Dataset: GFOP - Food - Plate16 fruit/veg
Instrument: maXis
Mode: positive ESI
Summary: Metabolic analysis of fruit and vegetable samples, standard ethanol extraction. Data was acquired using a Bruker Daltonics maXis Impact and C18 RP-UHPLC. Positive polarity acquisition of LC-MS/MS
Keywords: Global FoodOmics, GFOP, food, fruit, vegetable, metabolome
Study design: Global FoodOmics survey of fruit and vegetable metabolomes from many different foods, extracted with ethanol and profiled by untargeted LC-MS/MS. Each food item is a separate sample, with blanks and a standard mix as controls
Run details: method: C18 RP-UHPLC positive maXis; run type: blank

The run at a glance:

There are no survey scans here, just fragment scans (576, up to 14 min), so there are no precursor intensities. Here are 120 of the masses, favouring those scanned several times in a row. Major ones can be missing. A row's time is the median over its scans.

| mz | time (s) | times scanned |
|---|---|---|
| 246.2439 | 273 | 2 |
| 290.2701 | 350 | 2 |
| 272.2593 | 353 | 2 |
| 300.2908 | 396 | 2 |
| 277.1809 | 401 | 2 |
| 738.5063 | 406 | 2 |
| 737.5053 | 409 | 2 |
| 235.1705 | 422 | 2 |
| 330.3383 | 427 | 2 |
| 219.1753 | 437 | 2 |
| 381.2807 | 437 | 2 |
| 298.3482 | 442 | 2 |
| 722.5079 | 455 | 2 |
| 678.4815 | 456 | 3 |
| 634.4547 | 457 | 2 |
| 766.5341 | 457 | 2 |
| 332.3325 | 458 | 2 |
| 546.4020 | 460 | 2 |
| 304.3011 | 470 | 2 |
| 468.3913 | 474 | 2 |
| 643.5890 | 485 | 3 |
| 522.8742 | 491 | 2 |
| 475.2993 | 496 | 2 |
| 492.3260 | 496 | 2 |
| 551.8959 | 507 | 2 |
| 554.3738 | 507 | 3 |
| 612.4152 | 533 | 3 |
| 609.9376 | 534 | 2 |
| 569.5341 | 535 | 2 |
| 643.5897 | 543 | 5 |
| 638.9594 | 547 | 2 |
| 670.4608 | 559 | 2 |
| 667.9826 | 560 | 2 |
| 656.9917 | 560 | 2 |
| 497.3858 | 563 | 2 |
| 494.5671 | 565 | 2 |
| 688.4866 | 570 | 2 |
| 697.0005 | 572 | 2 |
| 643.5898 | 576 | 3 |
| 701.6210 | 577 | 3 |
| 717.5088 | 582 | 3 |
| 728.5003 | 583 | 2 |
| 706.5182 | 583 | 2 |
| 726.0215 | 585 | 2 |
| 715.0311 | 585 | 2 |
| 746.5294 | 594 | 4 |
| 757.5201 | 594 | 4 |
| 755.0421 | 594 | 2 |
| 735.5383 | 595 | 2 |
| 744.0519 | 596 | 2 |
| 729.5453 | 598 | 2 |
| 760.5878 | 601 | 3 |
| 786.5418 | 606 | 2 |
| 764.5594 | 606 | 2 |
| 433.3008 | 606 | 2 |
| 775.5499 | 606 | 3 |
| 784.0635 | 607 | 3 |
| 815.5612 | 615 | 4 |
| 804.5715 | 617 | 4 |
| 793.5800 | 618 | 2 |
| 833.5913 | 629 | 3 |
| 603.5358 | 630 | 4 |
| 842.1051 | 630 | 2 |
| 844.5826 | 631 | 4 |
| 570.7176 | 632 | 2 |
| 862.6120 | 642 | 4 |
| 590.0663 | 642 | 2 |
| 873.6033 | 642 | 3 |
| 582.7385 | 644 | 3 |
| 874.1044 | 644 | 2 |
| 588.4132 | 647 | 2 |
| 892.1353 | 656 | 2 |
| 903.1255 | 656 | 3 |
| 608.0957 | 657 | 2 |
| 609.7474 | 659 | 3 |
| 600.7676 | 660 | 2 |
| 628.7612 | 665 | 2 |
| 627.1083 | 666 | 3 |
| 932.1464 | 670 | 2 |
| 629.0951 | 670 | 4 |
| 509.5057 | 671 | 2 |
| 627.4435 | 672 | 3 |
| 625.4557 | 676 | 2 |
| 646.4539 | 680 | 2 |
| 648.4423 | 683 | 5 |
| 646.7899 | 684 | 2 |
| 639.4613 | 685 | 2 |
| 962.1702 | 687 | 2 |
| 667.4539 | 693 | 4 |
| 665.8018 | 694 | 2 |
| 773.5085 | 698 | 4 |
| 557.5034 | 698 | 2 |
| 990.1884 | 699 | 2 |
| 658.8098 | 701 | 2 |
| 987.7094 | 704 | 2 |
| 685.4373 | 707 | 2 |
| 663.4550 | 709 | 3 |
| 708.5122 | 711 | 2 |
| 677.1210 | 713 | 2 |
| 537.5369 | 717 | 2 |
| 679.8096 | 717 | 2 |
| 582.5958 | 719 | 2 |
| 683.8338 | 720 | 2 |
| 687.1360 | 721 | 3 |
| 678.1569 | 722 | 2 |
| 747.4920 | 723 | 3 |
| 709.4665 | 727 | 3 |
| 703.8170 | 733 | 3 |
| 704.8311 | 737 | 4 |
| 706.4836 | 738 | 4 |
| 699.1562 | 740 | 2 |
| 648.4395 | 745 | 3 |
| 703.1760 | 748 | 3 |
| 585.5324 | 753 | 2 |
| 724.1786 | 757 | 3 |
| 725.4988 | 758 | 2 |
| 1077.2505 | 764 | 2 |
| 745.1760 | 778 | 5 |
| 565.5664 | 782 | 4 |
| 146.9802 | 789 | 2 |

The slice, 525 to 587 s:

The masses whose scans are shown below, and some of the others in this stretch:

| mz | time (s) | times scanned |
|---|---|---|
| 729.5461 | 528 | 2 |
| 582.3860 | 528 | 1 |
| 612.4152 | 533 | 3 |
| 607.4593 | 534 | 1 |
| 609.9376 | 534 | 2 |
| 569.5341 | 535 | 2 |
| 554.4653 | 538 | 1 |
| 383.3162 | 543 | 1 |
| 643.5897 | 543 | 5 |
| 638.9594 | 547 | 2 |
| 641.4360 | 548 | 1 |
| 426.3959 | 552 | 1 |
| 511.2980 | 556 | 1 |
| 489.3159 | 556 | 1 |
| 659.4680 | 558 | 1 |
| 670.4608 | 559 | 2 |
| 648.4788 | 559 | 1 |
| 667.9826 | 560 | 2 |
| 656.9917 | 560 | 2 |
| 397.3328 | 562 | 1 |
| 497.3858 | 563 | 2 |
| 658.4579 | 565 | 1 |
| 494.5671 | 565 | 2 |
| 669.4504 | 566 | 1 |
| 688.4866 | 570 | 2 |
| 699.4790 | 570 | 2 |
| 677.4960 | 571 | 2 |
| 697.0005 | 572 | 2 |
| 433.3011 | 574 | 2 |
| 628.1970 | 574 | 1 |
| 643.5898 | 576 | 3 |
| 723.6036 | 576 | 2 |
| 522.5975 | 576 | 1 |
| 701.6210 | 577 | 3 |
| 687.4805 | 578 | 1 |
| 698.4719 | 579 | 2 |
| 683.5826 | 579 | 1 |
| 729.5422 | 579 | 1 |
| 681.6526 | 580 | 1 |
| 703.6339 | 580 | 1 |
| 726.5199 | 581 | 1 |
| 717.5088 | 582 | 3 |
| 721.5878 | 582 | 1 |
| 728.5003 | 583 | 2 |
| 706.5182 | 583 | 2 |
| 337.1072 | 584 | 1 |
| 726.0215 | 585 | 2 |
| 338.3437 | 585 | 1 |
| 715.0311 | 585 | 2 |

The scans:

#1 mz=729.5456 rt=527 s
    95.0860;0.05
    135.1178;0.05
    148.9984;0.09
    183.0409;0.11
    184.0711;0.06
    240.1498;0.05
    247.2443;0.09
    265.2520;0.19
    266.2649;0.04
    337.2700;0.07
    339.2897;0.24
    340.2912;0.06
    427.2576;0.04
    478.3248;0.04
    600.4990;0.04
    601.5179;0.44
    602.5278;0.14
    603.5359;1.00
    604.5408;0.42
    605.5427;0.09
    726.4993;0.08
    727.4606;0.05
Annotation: Ion C41H78O8P+, likely [M+H]+ of C41H77O8P; structure open. Estimated probability 0.91. Class: Glycerophospholipids.
Peak assignments:
- m/z 95.0860 C7H11+
- m/z 183.0409 C5H12O5P+
- m/z 265.2520 C18H33O+
- m/z 339.2897 C21H39O3+
- m/z 601.5179 C39H69O4+
- m/z 602.5278 C39H70O4+•
- m/z 603.5359 C39H71O4+

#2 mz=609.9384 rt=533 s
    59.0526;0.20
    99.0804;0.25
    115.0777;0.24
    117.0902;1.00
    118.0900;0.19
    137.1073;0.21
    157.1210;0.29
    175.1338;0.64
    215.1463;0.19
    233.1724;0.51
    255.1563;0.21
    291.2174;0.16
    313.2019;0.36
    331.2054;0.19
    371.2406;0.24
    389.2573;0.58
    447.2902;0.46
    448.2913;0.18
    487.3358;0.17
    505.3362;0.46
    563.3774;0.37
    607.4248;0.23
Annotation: Low-mass fragments fit 137.1073 C8H13N2+, 99.0804 C6H11O+.

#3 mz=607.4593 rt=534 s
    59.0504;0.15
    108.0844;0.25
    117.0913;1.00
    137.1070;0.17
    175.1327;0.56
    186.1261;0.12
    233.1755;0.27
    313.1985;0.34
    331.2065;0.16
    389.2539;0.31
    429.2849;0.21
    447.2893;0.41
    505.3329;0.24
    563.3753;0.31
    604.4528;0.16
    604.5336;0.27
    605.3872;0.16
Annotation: Low-mass fragments fit 137.1070 C8H13N2+, 117.0913 C6H13O2+.

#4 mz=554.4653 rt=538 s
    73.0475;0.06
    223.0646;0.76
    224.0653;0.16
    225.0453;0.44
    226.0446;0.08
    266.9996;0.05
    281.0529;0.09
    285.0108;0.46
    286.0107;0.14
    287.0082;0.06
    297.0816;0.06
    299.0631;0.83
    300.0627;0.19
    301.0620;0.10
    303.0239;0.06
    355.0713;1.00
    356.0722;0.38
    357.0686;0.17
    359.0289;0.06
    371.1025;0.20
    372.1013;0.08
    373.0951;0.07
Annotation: Likely siloxane background ion. Estimated probability 0.95.

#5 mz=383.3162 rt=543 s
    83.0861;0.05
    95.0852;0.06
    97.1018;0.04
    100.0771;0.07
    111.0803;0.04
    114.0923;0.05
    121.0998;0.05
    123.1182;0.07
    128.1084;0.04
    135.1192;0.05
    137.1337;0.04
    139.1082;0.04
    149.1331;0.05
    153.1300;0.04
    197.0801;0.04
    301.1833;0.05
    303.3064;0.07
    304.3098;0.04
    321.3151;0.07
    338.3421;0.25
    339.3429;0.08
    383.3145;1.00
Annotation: Low-mass fragments fit 149.1331 C11H17+, 97.1018 C7H13+, 95.0852 C7H11+, 83.0861 C6H11+.

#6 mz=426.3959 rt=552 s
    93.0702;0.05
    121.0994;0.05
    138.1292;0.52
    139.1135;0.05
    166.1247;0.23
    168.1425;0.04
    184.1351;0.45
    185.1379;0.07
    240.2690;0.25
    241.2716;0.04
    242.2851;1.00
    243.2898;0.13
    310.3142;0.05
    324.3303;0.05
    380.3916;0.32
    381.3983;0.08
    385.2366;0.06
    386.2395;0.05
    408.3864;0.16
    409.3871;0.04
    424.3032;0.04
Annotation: Neutral losses: H2O to 408.3864, CH2O2 to 380.3916. Low-mass fragments fit 93.0702 C7H9+.

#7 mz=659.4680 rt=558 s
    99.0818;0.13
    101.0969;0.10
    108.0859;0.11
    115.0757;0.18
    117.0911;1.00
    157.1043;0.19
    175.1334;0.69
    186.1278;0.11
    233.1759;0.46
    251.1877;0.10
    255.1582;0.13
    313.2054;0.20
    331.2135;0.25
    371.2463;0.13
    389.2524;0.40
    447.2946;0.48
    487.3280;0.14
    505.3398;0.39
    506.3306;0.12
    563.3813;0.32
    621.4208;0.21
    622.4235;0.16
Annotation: Low-mass fragments fit 117.0911 C6H13O2+, 115.0757 C6H11O2+.

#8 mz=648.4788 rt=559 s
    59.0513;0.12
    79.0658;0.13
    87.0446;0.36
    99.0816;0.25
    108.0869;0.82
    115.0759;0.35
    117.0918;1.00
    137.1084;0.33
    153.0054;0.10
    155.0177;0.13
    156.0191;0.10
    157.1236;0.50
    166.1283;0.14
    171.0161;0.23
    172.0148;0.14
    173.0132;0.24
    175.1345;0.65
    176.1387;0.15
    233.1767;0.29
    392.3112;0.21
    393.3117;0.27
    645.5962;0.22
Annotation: Low-mass fragments fit 117.0918 C6H13O2+, 115.0759 C6H11O2+, 87.0446 C4H7O2+.

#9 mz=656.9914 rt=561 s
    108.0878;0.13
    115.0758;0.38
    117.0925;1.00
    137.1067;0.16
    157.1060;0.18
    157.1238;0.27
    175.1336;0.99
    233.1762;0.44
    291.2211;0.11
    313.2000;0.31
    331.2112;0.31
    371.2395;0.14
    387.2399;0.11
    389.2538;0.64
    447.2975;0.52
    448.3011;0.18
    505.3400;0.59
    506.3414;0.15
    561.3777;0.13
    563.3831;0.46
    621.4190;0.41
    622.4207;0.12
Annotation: Low-mass fragments fit 137.1067 C8H13N2+, 115.0758 C6H11O2+.

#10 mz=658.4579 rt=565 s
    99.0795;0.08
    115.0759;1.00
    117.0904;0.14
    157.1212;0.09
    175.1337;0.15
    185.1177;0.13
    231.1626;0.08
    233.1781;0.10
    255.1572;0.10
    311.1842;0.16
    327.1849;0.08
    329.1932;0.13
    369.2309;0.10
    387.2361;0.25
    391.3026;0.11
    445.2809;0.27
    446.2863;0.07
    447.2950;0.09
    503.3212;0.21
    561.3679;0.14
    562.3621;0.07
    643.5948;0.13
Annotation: Low-mass fragments fit 115.0759 C6H11O2+.

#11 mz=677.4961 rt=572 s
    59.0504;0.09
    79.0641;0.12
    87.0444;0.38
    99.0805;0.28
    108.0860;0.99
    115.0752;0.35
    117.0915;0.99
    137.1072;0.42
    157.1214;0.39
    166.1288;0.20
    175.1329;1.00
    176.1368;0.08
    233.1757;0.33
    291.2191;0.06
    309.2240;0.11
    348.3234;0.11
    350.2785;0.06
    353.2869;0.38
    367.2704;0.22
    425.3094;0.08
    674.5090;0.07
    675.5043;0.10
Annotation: Low-mass fragments fit 137.1072 C8H13N2+, 117.0915 C6H13O2+, 99.0805 C6H11O+, 87.0444 C4H7O2+.

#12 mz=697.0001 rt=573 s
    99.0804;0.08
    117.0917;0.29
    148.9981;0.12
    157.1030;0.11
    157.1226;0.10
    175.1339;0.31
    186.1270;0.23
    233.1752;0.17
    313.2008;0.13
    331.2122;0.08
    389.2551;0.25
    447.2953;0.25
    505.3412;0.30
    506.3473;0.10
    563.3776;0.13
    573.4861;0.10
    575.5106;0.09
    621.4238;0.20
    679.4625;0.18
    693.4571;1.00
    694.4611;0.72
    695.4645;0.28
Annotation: Low-mass fragments fit 157.1226 C9H17O2+, 117.0917 C6H13O2+, 99.0804 C6H11O+.

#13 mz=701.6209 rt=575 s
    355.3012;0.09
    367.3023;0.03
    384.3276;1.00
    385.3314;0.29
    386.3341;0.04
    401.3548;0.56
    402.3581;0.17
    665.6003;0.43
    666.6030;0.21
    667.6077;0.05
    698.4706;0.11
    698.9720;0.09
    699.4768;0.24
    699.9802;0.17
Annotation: Best ion formula, uncertain: C44H81N2O4+. Estimated probability 0.67.
Candidates for C44H80N2O4 [M+H]+, with the chance of each:
- CCCCCCC(O)CCCCCCCCCCC(=O)NCc1cccc(CNC(=O)CCCCCCCCCCC(O)CCCCCC)c1, p=28%
- CCCCCCC(O)CCCCCCCCCCC(=O)NCc1ccc(CNC(=O)CCCCCCCCCCC(O)CCCCCC)cc1, p=17%
- CCCCCCCC(O)CCCCCCCCCC(=O)NCc1cccc(CNC(=O)CCCCCCCCCC(O)CCCCCCC)c1, p=3%
- none of these, p=52%
Peak assignments:
- m/z 355.3012 C25H39O+
- m/z 384.3276 C26H42NO+
- m/z 665.6003 C44H77N2O2+ (loss of 2 H2O)

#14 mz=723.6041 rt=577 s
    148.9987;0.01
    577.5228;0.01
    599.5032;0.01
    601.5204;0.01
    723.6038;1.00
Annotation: Best ion formula, uncertain: C44H80N2NaO4+. Another ion of the same compound would help confirm this. Estimated probability 0.68.
Peak assignments:
- m/z 601.5204 C39H69O4+
- m/z 723.6038 precursor

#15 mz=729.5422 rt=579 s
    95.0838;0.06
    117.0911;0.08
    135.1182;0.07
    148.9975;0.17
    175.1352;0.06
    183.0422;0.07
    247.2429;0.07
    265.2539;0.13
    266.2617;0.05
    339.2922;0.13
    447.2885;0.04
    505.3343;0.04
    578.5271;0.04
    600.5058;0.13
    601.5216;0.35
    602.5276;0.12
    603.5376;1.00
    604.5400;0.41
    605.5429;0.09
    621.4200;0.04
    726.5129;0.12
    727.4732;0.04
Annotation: Ion C41H78O8P+, likely [M+H]+ of C41H77O8P; structure open. Estimated probability 0.90. Class: Glycerophospholipids.
Peak assignments:
- m/z 117.0911 C6H13O2+
- m/z 183.0422 C5H12O5P+
- m/z 247.2429 C18H31+
- m/z 447.2885 C23H44O6P+
- m/z 601.5216 C39H69O4+
- m/z 603.5376 C39H71O4+

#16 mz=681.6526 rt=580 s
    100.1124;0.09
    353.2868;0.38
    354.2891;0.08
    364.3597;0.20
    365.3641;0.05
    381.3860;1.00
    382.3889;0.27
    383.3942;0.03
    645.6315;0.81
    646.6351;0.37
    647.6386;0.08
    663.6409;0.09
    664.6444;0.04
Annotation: Neutral losses: 2 H2O to 645.6315. Low-mass fragments fit 100.1124 C6H14N+.

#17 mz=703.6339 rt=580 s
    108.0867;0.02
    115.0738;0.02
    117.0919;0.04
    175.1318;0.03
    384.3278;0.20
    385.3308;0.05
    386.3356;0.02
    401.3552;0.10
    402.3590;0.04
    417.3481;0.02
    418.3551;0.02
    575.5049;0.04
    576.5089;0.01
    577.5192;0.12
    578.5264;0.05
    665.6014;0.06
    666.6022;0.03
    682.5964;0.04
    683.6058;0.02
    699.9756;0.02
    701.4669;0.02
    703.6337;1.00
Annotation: Ion C42H84N2NaO4+, likely [M+Na]+ of C42H84N2O4; structure open. Estimated probability 0.87. Class: Fatty Acyls. Another ion of the same compound would help confirm this.
Peak assignments:
- m/z 384.3278 C26H42NO+
- m/z 703.6337 precursor

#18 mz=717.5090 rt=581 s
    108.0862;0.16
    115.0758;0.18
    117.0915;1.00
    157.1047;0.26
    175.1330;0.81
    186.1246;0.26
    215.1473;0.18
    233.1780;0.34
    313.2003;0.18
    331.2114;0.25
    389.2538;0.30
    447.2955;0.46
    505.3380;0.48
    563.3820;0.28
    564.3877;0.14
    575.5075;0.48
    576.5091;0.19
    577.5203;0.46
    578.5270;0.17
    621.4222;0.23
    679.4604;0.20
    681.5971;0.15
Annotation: Low-mass fragments fit 117.0915 C6H13O2+, 115.0758 C6H11O2+. Candidate ion formulas, none certain: C38H73N2O8S+ 0.13.

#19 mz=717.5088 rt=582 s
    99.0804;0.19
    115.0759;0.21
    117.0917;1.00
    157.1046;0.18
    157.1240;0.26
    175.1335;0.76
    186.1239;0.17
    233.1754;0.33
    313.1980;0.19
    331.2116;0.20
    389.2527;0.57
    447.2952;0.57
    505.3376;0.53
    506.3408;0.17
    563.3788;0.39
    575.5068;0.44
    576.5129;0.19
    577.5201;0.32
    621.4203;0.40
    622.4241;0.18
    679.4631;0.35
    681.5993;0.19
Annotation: Low-mass fragments fit 117.0917 C6H13O2+, 115.0759 C6H11O2+, 99.0804 C6H11O+.

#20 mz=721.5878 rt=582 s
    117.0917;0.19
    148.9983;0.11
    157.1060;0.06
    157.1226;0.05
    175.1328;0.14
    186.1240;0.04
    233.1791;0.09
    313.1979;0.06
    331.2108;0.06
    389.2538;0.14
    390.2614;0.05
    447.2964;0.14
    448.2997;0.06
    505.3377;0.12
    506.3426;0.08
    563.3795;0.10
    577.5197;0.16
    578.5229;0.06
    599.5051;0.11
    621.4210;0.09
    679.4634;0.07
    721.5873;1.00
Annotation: Low-mass fragments fit 157.1226 C9H17O2+, 117.0917 C6H13O2+.

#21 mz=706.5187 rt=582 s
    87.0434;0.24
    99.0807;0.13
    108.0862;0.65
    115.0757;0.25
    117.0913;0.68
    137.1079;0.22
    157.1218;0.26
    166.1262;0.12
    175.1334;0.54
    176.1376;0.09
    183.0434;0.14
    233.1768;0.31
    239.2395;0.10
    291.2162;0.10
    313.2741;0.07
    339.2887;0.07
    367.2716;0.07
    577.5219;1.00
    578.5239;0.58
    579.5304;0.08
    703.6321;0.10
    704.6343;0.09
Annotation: Low-mass fragments fit 137.1079 C8H13N2+, 117.0913 C6H13O2+, 115.0757 C6H11O2+, 99.0807 C6H11O+, 87.0434 C4H7O2+.

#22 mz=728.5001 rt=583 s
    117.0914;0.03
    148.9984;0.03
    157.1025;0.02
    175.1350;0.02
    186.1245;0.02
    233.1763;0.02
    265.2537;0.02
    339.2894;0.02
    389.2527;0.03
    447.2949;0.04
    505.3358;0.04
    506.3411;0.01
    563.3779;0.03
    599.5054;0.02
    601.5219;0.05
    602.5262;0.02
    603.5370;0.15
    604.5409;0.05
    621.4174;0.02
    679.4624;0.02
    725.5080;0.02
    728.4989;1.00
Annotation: Low-mass fragments fit 117.0914 C6H13O2+.

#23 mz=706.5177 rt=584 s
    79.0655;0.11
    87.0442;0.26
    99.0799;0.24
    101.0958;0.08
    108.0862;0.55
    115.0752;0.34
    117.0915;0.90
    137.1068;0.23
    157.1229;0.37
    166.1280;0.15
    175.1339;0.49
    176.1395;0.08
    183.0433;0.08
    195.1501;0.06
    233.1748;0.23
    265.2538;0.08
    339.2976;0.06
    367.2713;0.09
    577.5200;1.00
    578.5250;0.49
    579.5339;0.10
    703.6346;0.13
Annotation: Low-mass fragments fit 157.1229 C9H17O2+, 137.1068 C8H13N2+, 117.0915 C6H13O2+, 87.0442 C4H7O2+.

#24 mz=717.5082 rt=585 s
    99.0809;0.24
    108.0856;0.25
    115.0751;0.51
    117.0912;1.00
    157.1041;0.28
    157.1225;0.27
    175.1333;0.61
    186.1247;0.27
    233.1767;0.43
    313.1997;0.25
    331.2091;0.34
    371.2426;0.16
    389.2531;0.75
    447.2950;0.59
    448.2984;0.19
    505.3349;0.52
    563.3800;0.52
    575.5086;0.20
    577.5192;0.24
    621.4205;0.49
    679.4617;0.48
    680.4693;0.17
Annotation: Low-mass fragments fit 157.1225 C9H17O2+, 117.0912 C6H13O2+, 99.0809 C6H11O+.

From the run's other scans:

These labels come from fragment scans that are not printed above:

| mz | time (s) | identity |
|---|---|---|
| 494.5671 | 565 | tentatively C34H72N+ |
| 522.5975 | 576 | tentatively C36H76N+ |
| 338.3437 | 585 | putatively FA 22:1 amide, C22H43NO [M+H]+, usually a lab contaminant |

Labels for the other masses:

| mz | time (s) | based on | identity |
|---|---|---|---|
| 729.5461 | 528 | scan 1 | probably C41H77O8P [M+H]+ |
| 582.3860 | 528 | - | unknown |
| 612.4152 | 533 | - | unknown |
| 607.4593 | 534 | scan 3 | unknown |
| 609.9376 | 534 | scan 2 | unknown |
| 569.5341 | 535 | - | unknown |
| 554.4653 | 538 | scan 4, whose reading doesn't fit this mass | unknown |
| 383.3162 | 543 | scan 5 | unknown |
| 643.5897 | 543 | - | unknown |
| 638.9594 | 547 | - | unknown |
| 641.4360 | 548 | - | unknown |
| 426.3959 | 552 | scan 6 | unknown |
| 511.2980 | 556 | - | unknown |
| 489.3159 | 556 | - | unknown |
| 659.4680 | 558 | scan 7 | unknown |
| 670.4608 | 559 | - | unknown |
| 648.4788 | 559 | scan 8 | unknown |
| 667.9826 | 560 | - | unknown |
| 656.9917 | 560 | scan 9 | unknown |
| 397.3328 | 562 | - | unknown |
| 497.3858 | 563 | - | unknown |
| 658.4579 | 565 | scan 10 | unknown |
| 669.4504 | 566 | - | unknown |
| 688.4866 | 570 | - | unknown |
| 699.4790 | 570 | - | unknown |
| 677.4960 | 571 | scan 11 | unknown |
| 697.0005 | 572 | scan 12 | unknown |
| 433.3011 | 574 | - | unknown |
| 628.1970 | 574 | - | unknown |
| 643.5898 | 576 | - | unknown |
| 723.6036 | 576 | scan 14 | tentatively C44H80N2NaO4+ |
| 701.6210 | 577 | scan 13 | tentatively C44H81N2O4+ |
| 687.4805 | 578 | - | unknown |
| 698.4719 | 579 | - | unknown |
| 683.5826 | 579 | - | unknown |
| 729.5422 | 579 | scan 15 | probably C41H77O8P [M+H]+ |
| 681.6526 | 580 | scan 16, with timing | probably [M+H]+ of the molecule that gives 703.6339 (C42H84N2O4) |
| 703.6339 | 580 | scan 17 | probably C42H84N2O4 [M+Na]+ |
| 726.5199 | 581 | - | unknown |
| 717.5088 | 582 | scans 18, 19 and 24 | unknown |
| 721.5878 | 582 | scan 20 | unknown |
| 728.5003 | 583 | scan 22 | unknown |
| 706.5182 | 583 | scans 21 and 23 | unknown |
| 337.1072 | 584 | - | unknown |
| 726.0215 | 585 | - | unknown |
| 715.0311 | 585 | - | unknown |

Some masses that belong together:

- At 580 s, 2 masses probably come from one molecule, C42H84N2O4: 703.6339 [M+Na]+ and 681.6526 [M+H]+.